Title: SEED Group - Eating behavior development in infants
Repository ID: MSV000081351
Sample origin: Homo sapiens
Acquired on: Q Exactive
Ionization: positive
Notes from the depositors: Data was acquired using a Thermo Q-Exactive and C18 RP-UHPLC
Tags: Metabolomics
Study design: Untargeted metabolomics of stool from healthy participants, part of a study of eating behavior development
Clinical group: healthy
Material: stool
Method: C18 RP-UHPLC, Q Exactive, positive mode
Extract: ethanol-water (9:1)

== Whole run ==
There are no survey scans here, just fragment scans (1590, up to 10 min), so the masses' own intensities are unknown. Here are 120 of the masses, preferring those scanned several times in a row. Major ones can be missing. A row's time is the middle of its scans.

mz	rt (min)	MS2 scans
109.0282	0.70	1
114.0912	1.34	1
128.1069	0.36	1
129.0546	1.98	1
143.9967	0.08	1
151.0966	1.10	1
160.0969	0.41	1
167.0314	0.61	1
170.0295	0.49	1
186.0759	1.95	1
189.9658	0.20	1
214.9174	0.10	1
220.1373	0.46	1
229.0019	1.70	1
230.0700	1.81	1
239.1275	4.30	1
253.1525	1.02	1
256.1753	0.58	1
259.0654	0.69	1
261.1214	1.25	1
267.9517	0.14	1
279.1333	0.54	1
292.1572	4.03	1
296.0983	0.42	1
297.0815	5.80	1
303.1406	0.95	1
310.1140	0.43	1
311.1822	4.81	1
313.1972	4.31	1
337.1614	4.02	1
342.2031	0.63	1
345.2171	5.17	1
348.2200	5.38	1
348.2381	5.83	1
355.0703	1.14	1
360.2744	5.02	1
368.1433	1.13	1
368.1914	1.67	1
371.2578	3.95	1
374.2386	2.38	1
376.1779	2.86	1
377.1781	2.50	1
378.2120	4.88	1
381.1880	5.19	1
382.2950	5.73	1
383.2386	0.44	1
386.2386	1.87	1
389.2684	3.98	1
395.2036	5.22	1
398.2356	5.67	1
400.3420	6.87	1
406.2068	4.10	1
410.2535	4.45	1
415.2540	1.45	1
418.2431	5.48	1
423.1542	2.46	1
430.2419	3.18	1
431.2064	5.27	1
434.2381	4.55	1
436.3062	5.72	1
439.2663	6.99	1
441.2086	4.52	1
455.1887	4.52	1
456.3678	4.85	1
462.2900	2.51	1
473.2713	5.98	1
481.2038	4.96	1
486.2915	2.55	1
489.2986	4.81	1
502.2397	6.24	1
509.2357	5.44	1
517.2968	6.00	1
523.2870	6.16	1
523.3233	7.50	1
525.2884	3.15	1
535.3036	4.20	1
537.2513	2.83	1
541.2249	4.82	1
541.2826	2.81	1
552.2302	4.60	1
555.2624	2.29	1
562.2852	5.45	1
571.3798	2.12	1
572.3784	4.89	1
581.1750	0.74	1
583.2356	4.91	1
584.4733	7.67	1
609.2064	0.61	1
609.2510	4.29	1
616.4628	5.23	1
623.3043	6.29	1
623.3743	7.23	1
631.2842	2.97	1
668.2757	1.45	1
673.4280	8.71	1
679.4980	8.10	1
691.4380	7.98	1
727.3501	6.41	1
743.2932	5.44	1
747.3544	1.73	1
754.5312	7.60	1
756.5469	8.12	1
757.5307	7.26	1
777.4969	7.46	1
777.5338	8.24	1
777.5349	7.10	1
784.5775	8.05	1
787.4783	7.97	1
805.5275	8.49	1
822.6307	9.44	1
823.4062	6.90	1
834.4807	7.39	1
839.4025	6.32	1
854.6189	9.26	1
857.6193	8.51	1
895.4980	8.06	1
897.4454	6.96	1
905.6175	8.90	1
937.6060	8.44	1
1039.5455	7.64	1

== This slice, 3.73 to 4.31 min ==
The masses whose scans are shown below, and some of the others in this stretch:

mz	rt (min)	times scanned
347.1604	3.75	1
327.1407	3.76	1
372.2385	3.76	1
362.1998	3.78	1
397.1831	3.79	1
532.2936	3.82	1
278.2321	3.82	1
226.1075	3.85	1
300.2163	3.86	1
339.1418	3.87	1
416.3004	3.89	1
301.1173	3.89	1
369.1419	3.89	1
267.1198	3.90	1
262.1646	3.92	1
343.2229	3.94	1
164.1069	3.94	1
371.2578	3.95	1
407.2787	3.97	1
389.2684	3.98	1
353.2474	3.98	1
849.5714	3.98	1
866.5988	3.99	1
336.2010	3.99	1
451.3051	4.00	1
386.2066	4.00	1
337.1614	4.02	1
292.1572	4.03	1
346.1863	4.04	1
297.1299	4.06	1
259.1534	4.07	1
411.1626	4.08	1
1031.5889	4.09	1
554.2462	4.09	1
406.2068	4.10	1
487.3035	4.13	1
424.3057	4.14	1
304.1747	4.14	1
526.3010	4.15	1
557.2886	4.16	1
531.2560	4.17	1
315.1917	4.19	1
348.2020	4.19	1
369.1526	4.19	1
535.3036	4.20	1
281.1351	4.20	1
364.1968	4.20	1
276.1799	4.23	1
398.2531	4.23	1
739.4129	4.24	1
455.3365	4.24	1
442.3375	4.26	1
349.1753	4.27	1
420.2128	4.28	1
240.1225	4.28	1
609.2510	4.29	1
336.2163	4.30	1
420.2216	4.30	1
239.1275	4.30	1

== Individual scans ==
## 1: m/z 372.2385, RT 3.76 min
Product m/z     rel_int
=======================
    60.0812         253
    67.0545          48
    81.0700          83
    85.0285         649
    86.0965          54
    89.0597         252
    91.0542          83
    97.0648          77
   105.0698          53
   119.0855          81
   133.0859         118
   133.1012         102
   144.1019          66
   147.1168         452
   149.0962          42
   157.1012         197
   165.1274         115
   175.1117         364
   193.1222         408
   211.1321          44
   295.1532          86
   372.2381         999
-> Fragment formulas: 193.1222 C12H17O2+, 175.1117 C12H15O+, 147.1168 C11H15+, 85.0285 C4H5O2+. CAR 12:2;O2, C19H33NO6, [M+H]+; acylcarnitine by its class-specific fragments.

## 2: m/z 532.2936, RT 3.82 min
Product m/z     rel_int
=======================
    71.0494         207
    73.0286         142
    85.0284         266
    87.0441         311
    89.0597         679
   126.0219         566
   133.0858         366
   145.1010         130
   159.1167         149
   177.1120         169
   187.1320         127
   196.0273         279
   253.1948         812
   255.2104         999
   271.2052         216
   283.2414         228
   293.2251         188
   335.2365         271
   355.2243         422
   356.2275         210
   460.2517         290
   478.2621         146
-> Peaks explained: 255.2104 C19H27+, 253.1948 C19H25+. Ion C26H46NO8S+, likely [M+H]+ of C26H45NO8S; structure open. (p = 0.96) Class: Steroids and steroid derivatives.

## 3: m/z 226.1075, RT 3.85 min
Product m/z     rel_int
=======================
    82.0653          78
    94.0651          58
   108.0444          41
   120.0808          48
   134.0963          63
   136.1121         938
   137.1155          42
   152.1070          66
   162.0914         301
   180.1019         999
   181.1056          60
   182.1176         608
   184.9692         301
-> Assigned product ions: 182.1176 C10H16NO2+, 180.1019 C10H14NO2+, 162.0914 C10H12NO+, 136.1121 C9H14N+. Ion C11H16NO4+, likely [M+H]+ of C11H15NO4; structure open. (p = 0.96)

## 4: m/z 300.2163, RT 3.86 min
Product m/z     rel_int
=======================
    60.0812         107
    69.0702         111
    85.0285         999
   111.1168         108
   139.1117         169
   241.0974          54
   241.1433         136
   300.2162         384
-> Assigned product ions: 139.1117 C9H15O+, 85.0285 C4H5O2+. Lipid: CAR 9:1 (C16H29NO4, [M+H]+).

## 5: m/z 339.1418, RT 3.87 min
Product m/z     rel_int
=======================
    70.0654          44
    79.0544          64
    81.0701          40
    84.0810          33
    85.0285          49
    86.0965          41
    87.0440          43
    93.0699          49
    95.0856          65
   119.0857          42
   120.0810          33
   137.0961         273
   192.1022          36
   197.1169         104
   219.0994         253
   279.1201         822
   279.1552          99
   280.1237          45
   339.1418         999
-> Peaks explained: 279.1201 C13H20NaO5+, 219.0994 C11H16NaO3+, 197.1169 C11H17O3+, 137.0961 C9H13O+. Ion C15H24NaO7+, likely [M+Na]+ of C15H24O7; structure open. (p = 0.94).
Ranked candidates for C15H24O7 [M+Na]+: CC(=O)OCC(OC(C)=O)C1(C)CCC(C(C)OC(C)=O)O1: 0.09; CC(=O)OC(C)C1OC(OC(C)=O)C(OC(C)=O)C(C)C1C: 0.08; CC(=O)OCC1CC(C)C(OC(C)=O)C(OC(C)=O)C(C)O1: 0.07; CCC1OC(COC(C)=O)C(OC(C)=O)C(C)C1OC(C)=O: 0.04; none of these: 0.72

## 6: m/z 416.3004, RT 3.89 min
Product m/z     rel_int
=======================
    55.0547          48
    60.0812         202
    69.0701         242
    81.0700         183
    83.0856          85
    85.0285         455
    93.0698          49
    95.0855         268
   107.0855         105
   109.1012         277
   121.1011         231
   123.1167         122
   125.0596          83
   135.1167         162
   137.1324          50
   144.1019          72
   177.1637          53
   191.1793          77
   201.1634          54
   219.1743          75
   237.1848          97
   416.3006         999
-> Fragment formulas: 109.1012 C8H13+, 95.0855 C7H11+, 85.0285 C4H5O2+. [M+H]+ of CAR 15:1;O2, C22H41NO6 (rule-based lipid annotation).

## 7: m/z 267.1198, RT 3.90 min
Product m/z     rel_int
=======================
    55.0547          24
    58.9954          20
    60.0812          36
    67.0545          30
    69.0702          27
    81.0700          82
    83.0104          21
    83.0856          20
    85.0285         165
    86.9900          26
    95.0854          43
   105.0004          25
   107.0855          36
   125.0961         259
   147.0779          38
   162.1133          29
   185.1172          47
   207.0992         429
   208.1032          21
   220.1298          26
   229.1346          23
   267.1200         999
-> Ion C12H20NaO5+, likely [M+Na]+ of C12H20O5; structure open. Another ion of the same compound would help confirm this. (p = 0.90)

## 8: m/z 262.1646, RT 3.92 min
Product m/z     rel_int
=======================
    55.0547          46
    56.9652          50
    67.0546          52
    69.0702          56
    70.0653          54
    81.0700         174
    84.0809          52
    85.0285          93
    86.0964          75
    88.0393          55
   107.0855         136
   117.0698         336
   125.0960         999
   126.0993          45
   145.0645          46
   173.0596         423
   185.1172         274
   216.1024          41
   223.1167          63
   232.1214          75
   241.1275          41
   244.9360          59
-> Appears at about the same time as scan 7, and the two masses fit one molecule, C12H20O5, as [M+Na]+ there and [M+NH4]+ here. That would make the ion C12H24NO5+.
Ranked candidates for C12H20O5 [M+NH4]+: CC(=O)OC1OC(C)C(OC(C)=O)C(C)C1C: 0.08; [(4S,5R)-2-acetyloxy-4,5,6-trimethyloxan-3-yl] acetate, CC(=O)OC1OC(C)C(C)C(C)C1OC(C)=O: 0.05; [(3R,5R,6S)-5-acetyloxy-2,4,6-trimethyloxan-3-yl] acetate, CC(=O)OC1C(C)OC(C)C(OC(C)=O)C1C: 0.04; none of these: 0.83

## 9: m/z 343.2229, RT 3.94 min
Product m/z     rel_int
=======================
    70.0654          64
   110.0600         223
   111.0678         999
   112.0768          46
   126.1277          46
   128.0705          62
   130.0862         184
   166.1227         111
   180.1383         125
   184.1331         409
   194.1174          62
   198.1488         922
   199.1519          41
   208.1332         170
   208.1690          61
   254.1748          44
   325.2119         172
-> Losses from the precursor: H2O to 325.2119. Peaks explained: 198.1488 C11H20NO2+, 184.1331 C10H18NO2+, 110.0600 C6H8NO+. Ion C17H31N2O5+, likely [M+H]+ of C17H30N2O5; structure open. (p = 0.86) Class: Carboxylic acids and derivatives.

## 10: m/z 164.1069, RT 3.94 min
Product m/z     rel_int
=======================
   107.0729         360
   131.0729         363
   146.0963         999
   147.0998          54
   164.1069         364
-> Ion C10H14NO+, likely [M+H]+ of C10H13NO; structure open. (p = 0.99)

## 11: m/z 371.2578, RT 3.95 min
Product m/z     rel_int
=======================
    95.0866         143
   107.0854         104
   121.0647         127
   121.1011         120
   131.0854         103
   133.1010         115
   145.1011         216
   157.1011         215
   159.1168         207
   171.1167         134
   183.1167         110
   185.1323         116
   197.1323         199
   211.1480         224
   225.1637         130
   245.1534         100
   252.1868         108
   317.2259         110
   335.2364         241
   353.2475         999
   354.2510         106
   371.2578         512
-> Fragment formulas: 353.2475 C24H33O2+, 335.2364 C24H31O+. Ion formula C24H35O3+; adduct and structure open. (p = 1.00) Class: Steroids and steroid derivatives.

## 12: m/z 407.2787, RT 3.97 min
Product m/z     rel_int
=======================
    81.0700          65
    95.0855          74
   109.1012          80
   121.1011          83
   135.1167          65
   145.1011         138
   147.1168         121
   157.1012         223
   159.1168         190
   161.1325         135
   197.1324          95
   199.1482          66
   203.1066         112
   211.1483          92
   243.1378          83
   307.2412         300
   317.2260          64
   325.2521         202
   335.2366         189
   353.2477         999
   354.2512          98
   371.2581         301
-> The precursor loses H4O2 (two waters) to 371.2581. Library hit: 3-alpha-7-beta-12-keto; C24H38O5; [M+H]+; C(=O)(O)CCC(C)C1CCC2C3C(O)CC4CC(O)CCC4(C)C3CC(=O)C12C. (Steroids and steroid derivatives)

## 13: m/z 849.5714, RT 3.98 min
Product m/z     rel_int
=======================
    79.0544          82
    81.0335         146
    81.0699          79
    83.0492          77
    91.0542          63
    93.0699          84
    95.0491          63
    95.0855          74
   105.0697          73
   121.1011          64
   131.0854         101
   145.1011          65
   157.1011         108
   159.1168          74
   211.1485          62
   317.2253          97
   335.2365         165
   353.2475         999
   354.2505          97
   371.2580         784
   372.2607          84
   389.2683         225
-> Assigned product ions: 389.2683 C24H37O4+, 371.2580 C24H35O3+, 353.2475 C24H33O2+, 335.2365 C24H31O+. Ion formula C48H81O12+; adduct and structure open. (p = 1.00) Class: Steroids and steroid derivatives.

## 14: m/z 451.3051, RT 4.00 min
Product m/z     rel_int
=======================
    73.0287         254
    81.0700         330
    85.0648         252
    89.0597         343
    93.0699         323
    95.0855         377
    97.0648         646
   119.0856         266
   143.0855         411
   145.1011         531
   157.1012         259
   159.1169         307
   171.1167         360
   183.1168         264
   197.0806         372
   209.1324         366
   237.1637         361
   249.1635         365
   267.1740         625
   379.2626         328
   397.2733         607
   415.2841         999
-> Peaks explained: 415.2841 C26H39O4+, 97.0648 C6H9O+. Ion formula C26H43O6+; adduct and structure open. (p = 0.92) Class: Steroids and steroid derivatives.

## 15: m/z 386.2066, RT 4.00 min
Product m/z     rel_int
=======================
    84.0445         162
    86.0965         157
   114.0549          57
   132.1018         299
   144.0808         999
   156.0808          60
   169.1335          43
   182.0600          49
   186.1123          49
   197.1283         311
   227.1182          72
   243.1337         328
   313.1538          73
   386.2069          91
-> Fragment formulas: 243.1337 C11H19N2O4+, 197.1283 C10H17N2O2+, 144.0808 C10H10N+. Ion C21H28N3O4+, likely [M+H]+ of C21H27N3O4; structure open. (p = 0.96)

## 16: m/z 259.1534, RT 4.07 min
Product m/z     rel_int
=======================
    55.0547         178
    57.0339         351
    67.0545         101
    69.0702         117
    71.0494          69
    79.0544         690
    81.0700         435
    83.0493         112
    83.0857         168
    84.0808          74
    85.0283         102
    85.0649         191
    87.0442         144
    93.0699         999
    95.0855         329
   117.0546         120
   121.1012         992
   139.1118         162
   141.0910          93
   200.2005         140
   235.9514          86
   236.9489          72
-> Fragments: 121.1012 C9H13+, 93.0699 C7H9+. Best ion formula, uncertain: C13H23O5+. (p = 0.84)

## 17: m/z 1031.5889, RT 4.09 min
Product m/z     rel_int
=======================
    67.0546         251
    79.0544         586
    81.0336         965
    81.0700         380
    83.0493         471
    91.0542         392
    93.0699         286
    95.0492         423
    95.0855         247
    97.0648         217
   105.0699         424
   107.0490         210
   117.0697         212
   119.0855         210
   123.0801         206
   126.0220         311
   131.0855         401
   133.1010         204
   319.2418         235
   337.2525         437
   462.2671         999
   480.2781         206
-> Assigned product ions: 462.2671 C26H40NO4S+, 81.0336 C5H5O+, 79.0544 C6H7+. Ion formula C52H91N2O14S2+; adduct and structure open. (p = 0.98).
Ranked candidates for C26H45NO7S [2M+H]+: Taurocholic acid, CC(CCC(=O)NCCS(=O)(=O)O)C1CCC2C3C(O)CC4CC(O)CCC4(C)C3CC(O)C12C: 0.19; CC(CCC(=O)NCCS(=O)(=O)O)C1CCC2C3(O)CCC4CC(O)CCC4(C)C3CC(O)C12C: 0.05; none of these: 0.76

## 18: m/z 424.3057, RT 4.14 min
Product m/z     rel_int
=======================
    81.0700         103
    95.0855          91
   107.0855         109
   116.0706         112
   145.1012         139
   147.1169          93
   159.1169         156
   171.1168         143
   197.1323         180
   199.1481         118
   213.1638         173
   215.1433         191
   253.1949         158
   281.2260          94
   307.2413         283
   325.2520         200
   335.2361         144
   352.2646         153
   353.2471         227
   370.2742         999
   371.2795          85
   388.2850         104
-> Fragment formulas: 370.2742 C24H36NO2+, 353.2471 C24H33O2+, 325.2520 C23H33O+, 307.2413 C23H31+. Ion formula C24H42NO5+; adduct and structure open. (p = 0.99) Class: Steroids and steroid derivatives.

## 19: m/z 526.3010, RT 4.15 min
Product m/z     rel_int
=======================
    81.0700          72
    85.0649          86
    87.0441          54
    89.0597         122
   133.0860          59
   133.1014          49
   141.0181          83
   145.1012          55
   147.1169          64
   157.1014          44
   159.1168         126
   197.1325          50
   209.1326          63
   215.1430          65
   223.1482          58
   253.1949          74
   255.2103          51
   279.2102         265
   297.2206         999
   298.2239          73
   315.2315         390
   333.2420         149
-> Peaks explained: 333.2420 C21H33O3+, 315.2315 C21H31O2+, 297.2206 C21H29O+, 279.2102 C21H27+, 159.1168 C12H15+, 89.0597 C4H9O2+. Ion C27H44NO9+, likely [M+NH4]+ of C27H40O9; structure open. (p = 0.98)

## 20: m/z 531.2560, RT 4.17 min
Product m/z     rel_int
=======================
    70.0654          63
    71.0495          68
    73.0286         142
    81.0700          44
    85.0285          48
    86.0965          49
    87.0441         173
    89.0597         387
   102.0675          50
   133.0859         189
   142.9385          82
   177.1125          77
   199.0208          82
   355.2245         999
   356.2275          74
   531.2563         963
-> Appears at about the same time as scan 19, and together they fit one molecule, C27H40O9, as [M+NH4]+ there and [M+Na]+ here. That would make the ion C27H40NaO9+.
Ranked candidates for C27H40O9 [M+Na]+: CC12CCC(O)CC1=CCC1C2CCC2(C)C(C(=O)COC3OC(C(=O)O)C(O)C(O)C3O)CCC12: 0.39; CC(=O)C1(O)CCC2C3CCC4CC(OC5OC(C(=O)O)C(O)C(O)C5O)=CCC4(C)C3CCC21C: 0.04; none of these: 0.57

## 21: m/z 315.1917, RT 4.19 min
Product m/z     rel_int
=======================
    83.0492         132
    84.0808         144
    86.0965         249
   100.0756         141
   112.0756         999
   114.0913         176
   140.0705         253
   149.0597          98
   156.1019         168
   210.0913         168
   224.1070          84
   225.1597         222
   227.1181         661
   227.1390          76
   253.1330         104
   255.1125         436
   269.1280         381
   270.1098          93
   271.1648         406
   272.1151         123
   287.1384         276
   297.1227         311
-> Fragments with one fitting formula: 156.1019 C8H14NO2+, 140.0705 C7H10NO2+, 114.0913 C6H12NO+, 112.0756 C6H10NO+, 86.0965 C5H12N+. Commonly read as 86.0965 (leucine or isoleucine immonium), though other structures fit.

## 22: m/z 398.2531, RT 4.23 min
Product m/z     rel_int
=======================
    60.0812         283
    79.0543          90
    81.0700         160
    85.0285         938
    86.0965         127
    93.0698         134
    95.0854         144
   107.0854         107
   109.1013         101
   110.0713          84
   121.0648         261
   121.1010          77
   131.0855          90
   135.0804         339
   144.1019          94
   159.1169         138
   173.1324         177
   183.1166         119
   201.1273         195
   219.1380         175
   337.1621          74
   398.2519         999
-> Peaks explained: 135.0804 C9H11O+, 85.0285 C4H5O2+. Level 3: CAR 14:3;O2 | C21H35NO6 | [M+H]+. The places of the oxygens and of any double bond are not determined.

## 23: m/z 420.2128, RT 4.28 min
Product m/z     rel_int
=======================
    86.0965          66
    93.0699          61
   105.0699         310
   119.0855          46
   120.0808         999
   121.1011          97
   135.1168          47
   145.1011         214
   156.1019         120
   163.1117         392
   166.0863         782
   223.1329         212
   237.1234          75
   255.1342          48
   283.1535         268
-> Fragment formulas: 166.0863 C9H12NO2+, 120.0808 C8H10N+. Ion C21H30N3O6+, likely [M+H]+ of C21H29N3O6; structure open. (p = 0.91)

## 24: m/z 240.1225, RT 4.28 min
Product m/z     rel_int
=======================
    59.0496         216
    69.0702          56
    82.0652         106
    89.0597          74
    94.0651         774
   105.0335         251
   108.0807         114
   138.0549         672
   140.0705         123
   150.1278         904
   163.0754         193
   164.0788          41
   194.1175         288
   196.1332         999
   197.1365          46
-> Assigned product ions: 196.1332 C11H18NO2+, 150.1278 C10H16N+, 138.0549 C7H8NO2+, 94.0651 C6H8N+. Ion C12H18NO4+, likely [M+H]+ of C12H17NO4; structure open. (p = 0.87)

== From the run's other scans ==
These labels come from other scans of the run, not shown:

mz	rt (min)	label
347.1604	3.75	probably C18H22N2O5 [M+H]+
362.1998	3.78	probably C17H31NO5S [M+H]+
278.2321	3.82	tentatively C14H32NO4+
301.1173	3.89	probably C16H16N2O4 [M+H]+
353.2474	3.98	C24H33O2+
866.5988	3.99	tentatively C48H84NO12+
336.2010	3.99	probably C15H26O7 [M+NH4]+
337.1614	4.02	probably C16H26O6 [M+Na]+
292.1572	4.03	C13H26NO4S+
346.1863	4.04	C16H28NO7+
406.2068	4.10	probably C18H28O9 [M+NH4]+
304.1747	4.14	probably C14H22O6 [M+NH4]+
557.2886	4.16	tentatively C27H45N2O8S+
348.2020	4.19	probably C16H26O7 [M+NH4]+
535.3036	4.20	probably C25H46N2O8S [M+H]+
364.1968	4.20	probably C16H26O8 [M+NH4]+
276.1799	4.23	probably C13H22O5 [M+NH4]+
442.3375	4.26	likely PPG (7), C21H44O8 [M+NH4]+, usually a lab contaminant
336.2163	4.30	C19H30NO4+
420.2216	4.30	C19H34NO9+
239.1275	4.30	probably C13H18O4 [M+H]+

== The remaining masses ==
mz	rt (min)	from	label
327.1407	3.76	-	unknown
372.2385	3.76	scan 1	CAR 12:2;O2, C19H33NO6 [M+H]+
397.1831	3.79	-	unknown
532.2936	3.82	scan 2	probably C26H45NO8S [M+H]+
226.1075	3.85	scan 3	probably C11H15NO4 [M+H]+
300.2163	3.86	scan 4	CAR 9:1, C16H29NO4 [M+H]+
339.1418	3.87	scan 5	probably C15H24O7 [M+Na]+
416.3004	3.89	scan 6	CAR 15:1;O2, C22H41NO6 [M+H]+
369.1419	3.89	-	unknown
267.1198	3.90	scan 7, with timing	probably [M+Na]+ of the molecule that gives 262.1646 (C12H20O5)
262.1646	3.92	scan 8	probably C12H20O5 [M+NH4]+
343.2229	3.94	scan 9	probably C17H30N2O5 [M+H]+
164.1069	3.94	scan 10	probably C10H13NO [M+H]+
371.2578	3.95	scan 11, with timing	probably [M+H-2H2O]+ of the molecule that gives 407.2787 (putatively 3-alpha-7-beta-12-keto)
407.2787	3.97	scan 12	putatively 3-alpha-7-beta-12-keto, C24H38O5 [M+H]+
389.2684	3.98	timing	probably [M+H-H2O]+ of the molecule that gives 407.2787 (putatively 3-alpha-7-beta-12-keto)
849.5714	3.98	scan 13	C48H81O12+
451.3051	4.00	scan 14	C26H43O6+
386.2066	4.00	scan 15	probably C21H27N3O4 [M+H]+
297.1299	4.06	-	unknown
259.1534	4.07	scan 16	tentatively C13H23O5+
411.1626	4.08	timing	probably [M+Na]+ of the molecule that gives 406.2068 (C18H28O9)
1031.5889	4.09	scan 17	C52H91N2O14S2+
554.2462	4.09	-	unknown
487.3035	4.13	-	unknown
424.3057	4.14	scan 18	C24H42NO5+
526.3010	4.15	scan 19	probably C27H40O9 [M+NH4]+
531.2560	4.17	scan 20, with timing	probably [M+Na]+ of the molecule that gives 526.3010 (C27H40O9)
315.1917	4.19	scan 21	unknown
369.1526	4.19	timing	probably [M+Na]+ of the molecule that gives 364.1968 (C16H26O8)
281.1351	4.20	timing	probably [M+Na]+ of the molecule that gives 276.1799 (C13H22O5)
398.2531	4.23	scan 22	CAR 14:3;O2, C21H35NO6 [M+H]+
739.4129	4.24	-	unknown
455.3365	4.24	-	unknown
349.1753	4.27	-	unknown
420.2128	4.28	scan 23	probably C21H29N3O6 [M+H]+
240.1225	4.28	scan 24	probably C12H17NO4 [M+H]+
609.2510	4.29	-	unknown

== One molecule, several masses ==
- At 3.92 min, 2 masses probably come from one molecule, C12H20O5: 262.1646 [M+NH4]+ and 267.1198 [M+Na]+.
- At 3.97 min, 3 masses probably come from one molecule, putatively 3-alpha-7-beta-12-keto (C24H38O5): 407.2787 [M+H]+, 389.2684 [M+H-H2O]+ and 371.2578 [M+H-2H2O]+.
- At 4.10 min, 2 masses probably come from one molecule, C18H28O9: 406.2068 [M+NH4]+ and 411.1626 [M+Na]+.
- At 4.15 min, 2 masses probably come from one molecule, C27H40O9: 526.3010 [M+NH4]+ and 531.2560 [M+Na]+.
- At 4.20 min, 2 masses probably come from one molecule, C16H26O8: 364.1968 [M+NH4]+ and 369.1526 [M+Na]+.
- At 4.23 min, 2 masses probably come from one molecule, C13H22O5: 276.1799 [M+NH4]+ and 281.1351 [M+Na]+.